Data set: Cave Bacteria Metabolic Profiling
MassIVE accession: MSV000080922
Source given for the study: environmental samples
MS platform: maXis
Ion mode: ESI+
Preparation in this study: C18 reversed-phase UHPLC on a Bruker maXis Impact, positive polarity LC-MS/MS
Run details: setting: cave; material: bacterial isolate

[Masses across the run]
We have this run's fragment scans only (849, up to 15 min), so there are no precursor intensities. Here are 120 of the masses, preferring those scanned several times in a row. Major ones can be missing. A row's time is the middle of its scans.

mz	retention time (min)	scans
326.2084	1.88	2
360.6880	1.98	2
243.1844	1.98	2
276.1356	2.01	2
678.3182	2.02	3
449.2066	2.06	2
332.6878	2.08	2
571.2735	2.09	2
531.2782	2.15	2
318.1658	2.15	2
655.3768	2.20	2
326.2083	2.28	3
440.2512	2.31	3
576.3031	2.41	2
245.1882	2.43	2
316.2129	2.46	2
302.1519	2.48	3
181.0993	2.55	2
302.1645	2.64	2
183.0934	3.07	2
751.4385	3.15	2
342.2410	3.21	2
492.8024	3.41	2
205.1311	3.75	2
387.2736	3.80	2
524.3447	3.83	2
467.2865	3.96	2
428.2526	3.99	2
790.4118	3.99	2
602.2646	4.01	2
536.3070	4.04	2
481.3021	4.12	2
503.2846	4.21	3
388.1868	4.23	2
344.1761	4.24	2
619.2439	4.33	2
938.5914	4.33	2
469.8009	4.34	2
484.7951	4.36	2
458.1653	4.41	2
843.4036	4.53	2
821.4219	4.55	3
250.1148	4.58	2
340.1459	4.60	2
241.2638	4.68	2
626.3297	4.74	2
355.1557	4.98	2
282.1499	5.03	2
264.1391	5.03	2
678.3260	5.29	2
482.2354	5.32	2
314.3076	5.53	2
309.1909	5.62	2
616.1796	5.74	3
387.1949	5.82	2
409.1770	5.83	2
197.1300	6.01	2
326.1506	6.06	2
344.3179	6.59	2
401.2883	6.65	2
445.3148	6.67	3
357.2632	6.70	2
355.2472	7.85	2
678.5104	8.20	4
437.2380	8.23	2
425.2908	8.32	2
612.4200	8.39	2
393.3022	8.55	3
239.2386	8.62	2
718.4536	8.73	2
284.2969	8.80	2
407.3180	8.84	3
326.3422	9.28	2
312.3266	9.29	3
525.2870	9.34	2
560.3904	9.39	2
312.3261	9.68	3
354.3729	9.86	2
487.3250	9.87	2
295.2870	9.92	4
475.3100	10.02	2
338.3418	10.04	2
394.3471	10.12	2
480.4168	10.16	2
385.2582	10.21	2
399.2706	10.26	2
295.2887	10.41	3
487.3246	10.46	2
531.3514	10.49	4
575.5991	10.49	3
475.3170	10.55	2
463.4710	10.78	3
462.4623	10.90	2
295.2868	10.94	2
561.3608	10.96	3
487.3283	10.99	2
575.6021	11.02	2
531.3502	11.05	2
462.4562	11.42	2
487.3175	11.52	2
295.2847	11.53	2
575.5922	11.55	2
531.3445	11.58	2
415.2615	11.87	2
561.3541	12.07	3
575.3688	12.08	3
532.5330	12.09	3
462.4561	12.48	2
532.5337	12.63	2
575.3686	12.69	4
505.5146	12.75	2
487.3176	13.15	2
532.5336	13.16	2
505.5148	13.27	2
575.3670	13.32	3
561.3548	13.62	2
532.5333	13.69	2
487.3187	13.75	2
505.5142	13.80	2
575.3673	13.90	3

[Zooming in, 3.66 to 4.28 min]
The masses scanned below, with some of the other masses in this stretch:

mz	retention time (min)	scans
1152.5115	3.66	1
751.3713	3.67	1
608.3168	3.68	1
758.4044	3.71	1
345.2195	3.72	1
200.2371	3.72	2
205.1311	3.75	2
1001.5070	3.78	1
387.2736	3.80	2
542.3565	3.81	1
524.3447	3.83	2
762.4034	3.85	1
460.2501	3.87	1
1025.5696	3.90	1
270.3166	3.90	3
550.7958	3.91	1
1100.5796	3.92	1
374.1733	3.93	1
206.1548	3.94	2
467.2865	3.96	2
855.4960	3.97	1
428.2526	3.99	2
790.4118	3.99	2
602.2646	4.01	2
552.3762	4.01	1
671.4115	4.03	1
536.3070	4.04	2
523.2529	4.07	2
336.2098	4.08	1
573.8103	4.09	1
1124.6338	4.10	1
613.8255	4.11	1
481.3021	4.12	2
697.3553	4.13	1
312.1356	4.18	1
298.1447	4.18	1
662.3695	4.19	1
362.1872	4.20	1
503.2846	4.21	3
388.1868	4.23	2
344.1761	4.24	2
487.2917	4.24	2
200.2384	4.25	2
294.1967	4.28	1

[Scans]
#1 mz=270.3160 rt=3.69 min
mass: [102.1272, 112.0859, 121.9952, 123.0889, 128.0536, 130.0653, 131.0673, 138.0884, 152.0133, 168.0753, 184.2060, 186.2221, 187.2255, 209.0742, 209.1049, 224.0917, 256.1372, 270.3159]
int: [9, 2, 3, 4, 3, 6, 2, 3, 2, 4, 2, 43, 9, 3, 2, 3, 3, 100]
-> Composition C18H40N+; not identified further. Class: Organonitrogen compounds.

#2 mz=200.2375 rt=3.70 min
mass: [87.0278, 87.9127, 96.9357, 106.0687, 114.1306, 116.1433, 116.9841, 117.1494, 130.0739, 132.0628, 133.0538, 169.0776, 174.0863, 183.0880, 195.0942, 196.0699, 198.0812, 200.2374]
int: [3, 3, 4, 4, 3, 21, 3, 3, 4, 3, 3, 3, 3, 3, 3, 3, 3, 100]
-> Tentative composition C13H30N+.

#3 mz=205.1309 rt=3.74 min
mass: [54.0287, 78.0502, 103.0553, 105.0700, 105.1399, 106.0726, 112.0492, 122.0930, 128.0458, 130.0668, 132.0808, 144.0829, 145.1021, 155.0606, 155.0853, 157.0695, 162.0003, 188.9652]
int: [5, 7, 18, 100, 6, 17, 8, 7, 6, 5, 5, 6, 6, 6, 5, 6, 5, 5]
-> Tentative composition C12H17N2O+. This scan alone may not settle the call.

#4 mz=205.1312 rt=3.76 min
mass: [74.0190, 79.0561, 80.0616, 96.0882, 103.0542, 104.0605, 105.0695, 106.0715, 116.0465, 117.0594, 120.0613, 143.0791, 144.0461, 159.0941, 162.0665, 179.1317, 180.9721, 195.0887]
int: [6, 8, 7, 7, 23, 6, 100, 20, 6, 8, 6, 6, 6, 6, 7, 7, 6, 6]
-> Tentative composition C12H17N2O+. This scan alone may not settle the call.

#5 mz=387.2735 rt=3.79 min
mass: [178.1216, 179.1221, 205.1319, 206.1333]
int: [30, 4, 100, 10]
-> Composition C20H36N4NaO2+; not identified further.

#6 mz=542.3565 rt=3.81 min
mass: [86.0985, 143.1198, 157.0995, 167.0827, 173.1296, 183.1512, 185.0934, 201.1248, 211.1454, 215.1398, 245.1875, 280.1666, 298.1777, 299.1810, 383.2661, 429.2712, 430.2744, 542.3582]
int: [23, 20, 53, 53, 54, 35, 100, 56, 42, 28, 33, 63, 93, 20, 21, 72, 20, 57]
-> Composition C26H48N5O7+; not identified further. This ion alone may not settle the call.

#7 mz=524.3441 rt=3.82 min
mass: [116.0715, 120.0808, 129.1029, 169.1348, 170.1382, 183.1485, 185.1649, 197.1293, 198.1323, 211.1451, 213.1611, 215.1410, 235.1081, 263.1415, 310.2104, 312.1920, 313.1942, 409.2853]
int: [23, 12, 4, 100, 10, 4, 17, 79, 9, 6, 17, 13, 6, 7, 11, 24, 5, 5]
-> Ion C26H46N5O6+, likely [M+H]+ of C26H45N5O6; structure open. Class: Polypeptides.
Possible structures for C26H45N5O6 [M+H]+ (probability):
- 0.45 CC(C)CC(NC(=O)C(N)C(C)C)C(=O)N1CCCC1C(=O)NC(C(=O)N1CCCC1C(=O)O)C(C)C
- 0.05 CCC(C)C(NC(=O)C(N)C(C)C)C(=O)N1CCCC1C(=O)NC(C(=O)N1CCCC1C(=O)O)C(C)C (in silico)
- 0.50 something else

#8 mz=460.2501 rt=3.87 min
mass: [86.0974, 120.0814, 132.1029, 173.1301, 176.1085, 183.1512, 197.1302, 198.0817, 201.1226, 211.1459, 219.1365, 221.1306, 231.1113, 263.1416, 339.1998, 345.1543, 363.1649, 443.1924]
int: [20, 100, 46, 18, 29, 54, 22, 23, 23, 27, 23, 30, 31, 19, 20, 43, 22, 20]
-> By mass alone: 86.0974 C5H12N+. Often a marker: 86.0974 (leucine or isoleucine immonium); isomers are possible. No confident formula. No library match.

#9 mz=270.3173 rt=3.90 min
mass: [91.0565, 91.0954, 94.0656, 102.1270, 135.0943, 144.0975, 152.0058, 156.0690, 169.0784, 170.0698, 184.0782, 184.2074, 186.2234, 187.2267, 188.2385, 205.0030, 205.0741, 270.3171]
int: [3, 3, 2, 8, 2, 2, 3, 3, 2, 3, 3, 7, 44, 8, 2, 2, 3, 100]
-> Tentative composition C18H40N+. Class: Organonitrogen compounds.

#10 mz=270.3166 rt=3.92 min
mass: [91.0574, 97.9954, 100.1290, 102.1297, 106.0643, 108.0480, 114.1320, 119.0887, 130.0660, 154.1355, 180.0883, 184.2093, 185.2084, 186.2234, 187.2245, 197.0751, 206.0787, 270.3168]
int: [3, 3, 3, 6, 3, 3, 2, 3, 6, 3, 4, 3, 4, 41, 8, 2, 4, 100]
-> Tentative composition C18H40N+.

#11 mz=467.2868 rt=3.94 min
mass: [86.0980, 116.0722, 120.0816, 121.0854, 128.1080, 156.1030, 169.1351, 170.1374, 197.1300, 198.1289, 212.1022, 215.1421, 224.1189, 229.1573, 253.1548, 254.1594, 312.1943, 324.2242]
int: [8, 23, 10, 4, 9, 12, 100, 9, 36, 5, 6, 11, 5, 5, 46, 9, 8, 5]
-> By mass alone: 116.0722 C5H10NO2+, 86.0980 C5H12N+. No confident formula. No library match.

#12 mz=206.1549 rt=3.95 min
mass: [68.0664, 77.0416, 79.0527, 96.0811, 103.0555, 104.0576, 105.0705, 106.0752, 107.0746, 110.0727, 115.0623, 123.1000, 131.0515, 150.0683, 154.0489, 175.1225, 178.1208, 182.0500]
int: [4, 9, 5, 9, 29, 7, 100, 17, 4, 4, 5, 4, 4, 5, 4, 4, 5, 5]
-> Tentative composition C13H20NO+.

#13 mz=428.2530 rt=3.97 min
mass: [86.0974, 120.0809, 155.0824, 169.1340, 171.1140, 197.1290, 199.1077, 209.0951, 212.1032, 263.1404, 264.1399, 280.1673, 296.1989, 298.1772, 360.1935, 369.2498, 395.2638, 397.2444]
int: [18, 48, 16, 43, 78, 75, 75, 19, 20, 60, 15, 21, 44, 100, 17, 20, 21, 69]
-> Losses from the precursor: C5H8 to 360.1935. By mass alone: 86.0974 C5H12N+. Often a marker: 86.0974 (leucine or isoleucine immonium); isomers are possible. Formula candidates: C24H34N3O4+, score 0.24. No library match.

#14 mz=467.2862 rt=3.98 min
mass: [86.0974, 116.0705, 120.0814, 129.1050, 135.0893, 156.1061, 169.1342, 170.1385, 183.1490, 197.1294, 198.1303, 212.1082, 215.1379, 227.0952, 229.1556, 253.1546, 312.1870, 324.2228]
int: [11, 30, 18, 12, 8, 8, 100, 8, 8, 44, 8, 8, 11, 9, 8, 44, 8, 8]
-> By mass alone: 116.0705 C5H10NO2+, 86.0974 C5H12N+. No confident formula. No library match.

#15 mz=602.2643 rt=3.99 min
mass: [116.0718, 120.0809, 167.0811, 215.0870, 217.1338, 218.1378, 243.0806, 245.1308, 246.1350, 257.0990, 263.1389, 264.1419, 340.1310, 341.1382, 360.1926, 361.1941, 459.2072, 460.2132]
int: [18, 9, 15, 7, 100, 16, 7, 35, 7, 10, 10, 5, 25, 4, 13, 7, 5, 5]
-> Ion C29H40N5O7S+, likely [M+H]+ of C29H39N5O7S; structure open.
Possible structures for C29H39N5O7S [M+H]+ (probability):
- 0.22 CSCCC(NC(=O)C1CCC(=O)N1)C(=O)N1CCCC1C(=O)NC(Cc1ccccc1)C(=O)N1CCCC1C(=O)O (in silico)
- 0.78 something else

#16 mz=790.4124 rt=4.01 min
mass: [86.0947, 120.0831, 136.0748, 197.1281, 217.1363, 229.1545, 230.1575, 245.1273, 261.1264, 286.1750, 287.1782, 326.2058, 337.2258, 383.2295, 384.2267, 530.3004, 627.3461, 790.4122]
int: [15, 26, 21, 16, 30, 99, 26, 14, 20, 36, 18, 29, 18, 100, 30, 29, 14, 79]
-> [M+H]+ of C41H55N7O9; a weak lead is CCC(C)C(NC(=O)C1CCCN1C(=O)CNC(=O)C1CCCN1C(=O)C(Cc1ccccc1)NC(=O)C1CCCN1C(=O)C(N)Cc1ccc(O)cc1)C(=O)O or something close to it.

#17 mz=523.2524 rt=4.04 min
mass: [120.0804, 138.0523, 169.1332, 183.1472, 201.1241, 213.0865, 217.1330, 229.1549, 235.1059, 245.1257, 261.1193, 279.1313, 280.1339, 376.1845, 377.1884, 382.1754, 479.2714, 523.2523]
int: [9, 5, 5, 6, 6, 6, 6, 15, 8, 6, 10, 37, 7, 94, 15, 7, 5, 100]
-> Ion C26H36N4NaO6+, likely [M+Na]+ of C26H36N4O6; structure open.

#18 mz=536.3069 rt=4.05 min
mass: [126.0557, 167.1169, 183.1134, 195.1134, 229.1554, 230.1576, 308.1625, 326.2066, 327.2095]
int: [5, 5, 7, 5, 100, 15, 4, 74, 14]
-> Ion C26H42N5O7+, likely [M+H]+ of C26H41N5O7; structure open. Class: Polypeptides.
Possible structures for C26H41N5O7 [M+H]+ (probability):
- 0.10 CCC(C)C(NC(=O)C1CCCN1C(=O)C1CCCN1C(=O)C(NC(=O)C1CCC(=O)N1)C(C)C)C(=O)O (in silico)
- 0.06 CC(C)CC(NC(=O)C1CCCN1C(=O)C1CCCN1C(=O)C(NC(=O)C1CCC(=O)N1)C(C)C)C(=O)O (in silico)
- 0.84 something else

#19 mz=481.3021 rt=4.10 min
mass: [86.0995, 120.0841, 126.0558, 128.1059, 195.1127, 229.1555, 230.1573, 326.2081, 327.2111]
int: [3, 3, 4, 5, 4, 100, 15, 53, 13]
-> Ion C24H41N4O6+, likely [M+H]+ of C24H40N4O6; structure open. Class: Polypeptides.
Possible structures for C24H40N4O6 [M+H]+ (probability):
- 0.12 CCC(C)C(NC(=O)C1CCCN1C(=O)C1CCCN1C(=O)C(NC(C)=O)C(C)CC)C(=O)O (in silico)
- 0.06 CCC(C)C(NC(C)=O)C(=O)N1CCCC1C(=O)N1CCCC1C(=O)NC(CC(C)C)C(=O)O (in silico)
- 0.82 something else

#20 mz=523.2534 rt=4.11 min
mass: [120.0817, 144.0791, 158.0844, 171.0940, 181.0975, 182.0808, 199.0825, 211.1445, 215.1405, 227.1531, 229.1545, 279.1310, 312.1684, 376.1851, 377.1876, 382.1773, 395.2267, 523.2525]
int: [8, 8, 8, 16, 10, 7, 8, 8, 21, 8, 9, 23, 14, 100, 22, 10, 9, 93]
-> Ion C26H36N4NaO6+, likely [M+Na]+ of C26H36N4O6; structure open. This scan alone may not settle the call.

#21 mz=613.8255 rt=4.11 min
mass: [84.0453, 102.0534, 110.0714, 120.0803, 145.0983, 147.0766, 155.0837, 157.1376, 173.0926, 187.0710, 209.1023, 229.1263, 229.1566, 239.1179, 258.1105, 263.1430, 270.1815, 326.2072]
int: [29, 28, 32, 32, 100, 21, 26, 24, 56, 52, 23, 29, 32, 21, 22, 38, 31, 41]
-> By mass alone: 102.0534 C4H8NO2+, 84.0453 C4H6NO+. Often a marker: 84.0453 (glutamate or glutamine fragment); isomers are possible. No confident formula. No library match.

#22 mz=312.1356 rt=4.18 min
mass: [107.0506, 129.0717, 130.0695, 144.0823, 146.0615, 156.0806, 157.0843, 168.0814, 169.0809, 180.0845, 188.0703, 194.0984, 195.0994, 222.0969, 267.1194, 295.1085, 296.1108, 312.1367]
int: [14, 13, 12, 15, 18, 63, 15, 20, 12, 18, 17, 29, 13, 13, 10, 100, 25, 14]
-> Composition C17H18N3O3+; not identified further.

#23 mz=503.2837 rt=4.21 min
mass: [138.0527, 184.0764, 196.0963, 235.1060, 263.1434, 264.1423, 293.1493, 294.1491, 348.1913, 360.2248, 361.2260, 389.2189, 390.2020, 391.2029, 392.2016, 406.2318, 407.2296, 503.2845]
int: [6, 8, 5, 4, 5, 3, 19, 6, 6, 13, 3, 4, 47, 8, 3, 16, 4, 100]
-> Ion C24H40N4NaO6+, likely [M+Na]+ of C24H40N4O6; structure open. This ion alone may not settle the call.

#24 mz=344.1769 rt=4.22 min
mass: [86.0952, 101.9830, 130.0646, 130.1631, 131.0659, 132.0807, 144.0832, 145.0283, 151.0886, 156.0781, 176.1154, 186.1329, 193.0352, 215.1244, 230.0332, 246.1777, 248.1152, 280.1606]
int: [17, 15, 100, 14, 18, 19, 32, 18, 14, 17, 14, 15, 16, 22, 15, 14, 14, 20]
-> Losses from the precursor: CH2O2 + H2O to 280.1606. By mass alone: 86.0952 C5H12N+. Often a marker: 86.0952 (leucine or isoleucine immonium); isomers are possible. No confident formula. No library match.

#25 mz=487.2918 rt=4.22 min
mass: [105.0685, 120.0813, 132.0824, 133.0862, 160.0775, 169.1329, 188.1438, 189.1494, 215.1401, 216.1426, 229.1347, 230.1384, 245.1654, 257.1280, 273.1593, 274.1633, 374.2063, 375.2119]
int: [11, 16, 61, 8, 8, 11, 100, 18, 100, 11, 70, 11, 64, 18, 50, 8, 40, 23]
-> Ion C26H39N4O5+, likely [M+H]+ of C26H38N4O5; structure open.

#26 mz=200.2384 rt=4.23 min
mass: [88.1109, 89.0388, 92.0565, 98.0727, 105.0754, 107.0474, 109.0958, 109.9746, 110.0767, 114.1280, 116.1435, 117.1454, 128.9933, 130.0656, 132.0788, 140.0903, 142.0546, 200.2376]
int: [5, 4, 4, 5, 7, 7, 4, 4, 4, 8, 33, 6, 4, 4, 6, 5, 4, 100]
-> Tentative composition C13H30N+.

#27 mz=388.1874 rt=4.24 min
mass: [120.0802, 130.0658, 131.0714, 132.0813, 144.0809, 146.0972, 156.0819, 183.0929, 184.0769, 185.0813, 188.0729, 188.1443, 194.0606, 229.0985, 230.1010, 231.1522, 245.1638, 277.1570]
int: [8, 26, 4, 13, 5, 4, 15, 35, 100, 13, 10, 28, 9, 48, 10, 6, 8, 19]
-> Formula candidates: C20H26N3O5+, score 0.43; C18H31NO6P+, score 0.16. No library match.

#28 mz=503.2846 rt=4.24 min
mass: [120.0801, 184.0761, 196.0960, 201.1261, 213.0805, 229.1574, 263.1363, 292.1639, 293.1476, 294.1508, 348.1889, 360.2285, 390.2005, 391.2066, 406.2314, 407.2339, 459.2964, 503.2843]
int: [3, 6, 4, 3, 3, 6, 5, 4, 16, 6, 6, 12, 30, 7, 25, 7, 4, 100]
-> Losses from the precursor: CO2 to 459.2964. Tentative composition C24H40N4NaO6+. This ion alone may not settle the call.

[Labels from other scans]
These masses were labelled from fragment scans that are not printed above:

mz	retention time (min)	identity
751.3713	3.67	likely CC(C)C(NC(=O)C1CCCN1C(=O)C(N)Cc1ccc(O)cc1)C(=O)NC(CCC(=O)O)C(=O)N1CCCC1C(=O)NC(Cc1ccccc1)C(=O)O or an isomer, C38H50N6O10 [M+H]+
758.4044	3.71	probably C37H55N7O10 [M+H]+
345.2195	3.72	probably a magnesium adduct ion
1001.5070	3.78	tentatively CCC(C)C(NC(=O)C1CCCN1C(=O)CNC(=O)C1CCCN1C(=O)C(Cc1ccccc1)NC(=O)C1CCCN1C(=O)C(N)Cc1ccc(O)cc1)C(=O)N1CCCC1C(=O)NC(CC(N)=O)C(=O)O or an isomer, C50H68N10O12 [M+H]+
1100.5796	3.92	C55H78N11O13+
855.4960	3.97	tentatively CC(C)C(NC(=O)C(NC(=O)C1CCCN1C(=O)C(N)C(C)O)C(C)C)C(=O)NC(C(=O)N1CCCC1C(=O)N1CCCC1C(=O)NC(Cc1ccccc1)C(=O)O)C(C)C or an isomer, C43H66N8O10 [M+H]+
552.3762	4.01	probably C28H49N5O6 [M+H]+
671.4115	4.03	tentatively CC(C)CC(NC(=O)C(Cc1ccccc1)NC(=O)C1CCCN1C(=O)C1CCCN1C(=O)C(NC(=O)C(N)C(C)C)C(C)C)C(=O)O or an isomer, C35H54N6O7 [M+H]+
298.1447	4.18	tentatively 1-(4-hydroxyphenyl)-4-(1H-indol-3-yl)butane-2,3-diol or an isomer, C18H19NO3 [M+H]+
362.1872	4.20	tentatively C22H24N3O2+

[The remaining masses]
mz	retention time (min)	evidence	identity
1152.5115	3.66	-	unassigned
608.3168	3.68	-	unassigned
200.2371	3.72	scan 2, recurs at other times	tentatively C13H30N+ (perhaps background, or a peak's tail)
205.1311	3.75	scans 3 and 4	tentatively C12H17N2O+
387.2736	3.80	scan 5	C20H36N4NaO2+
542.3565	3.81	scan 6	probably C26H48N5O7+
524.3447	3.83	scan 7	probably C26H45N5O6 [M+H]+
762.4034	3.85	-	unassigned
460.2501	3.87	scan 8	unassigned
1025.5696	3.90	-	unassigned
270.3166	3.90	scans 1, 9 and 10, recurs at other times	C18H40N+ (perhaps background, or a peak's tail)
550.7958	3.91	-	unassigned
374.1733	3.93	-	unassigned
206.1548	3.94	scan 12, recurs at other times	tentatively C13H20NO+ (perhaps background, or a peak's tail)
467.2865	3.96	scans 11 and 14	unassigned
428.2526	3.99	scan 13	unassigned
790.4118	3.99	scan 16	tentatively CCC(C)C(NC(=O)C1CCCN1C(=O)CNC(=O)C1CCCN1C(=O)C(Cc1ccccc1)NC(=O)C1CCCN1C(=O)C(N)Cc1ccc(O)cc1)C(=O)O or an isomer, C41H55N7O9 [M+H]+
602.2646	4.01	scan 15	probably C29H39N5O7S [M+H]+
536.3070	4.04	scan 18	probably C26H41N5O7 [M+H]+
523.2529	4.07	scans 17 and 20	probably C26H36N4O6 [M+Na]+
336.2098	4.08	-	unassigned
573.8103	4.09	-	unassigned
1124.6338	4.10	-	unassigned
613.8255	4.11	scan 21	unassigned
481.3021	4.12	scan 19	probably C24H40N4O6 [M+H]+
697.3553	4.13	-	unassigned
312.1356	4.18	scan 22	C17H18N3O3+
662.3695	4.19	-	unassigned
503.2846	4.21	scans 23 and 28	probably C24H40N4O6 [M+Na]+
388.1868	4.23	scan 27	unassigned
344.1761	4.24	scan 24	unassigned
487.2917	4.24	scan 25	probably C26H38N4O5 [M+H]+
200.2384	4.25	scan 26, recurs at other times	tentatively C13H30N+ (perhaps background, or a peak's tail)
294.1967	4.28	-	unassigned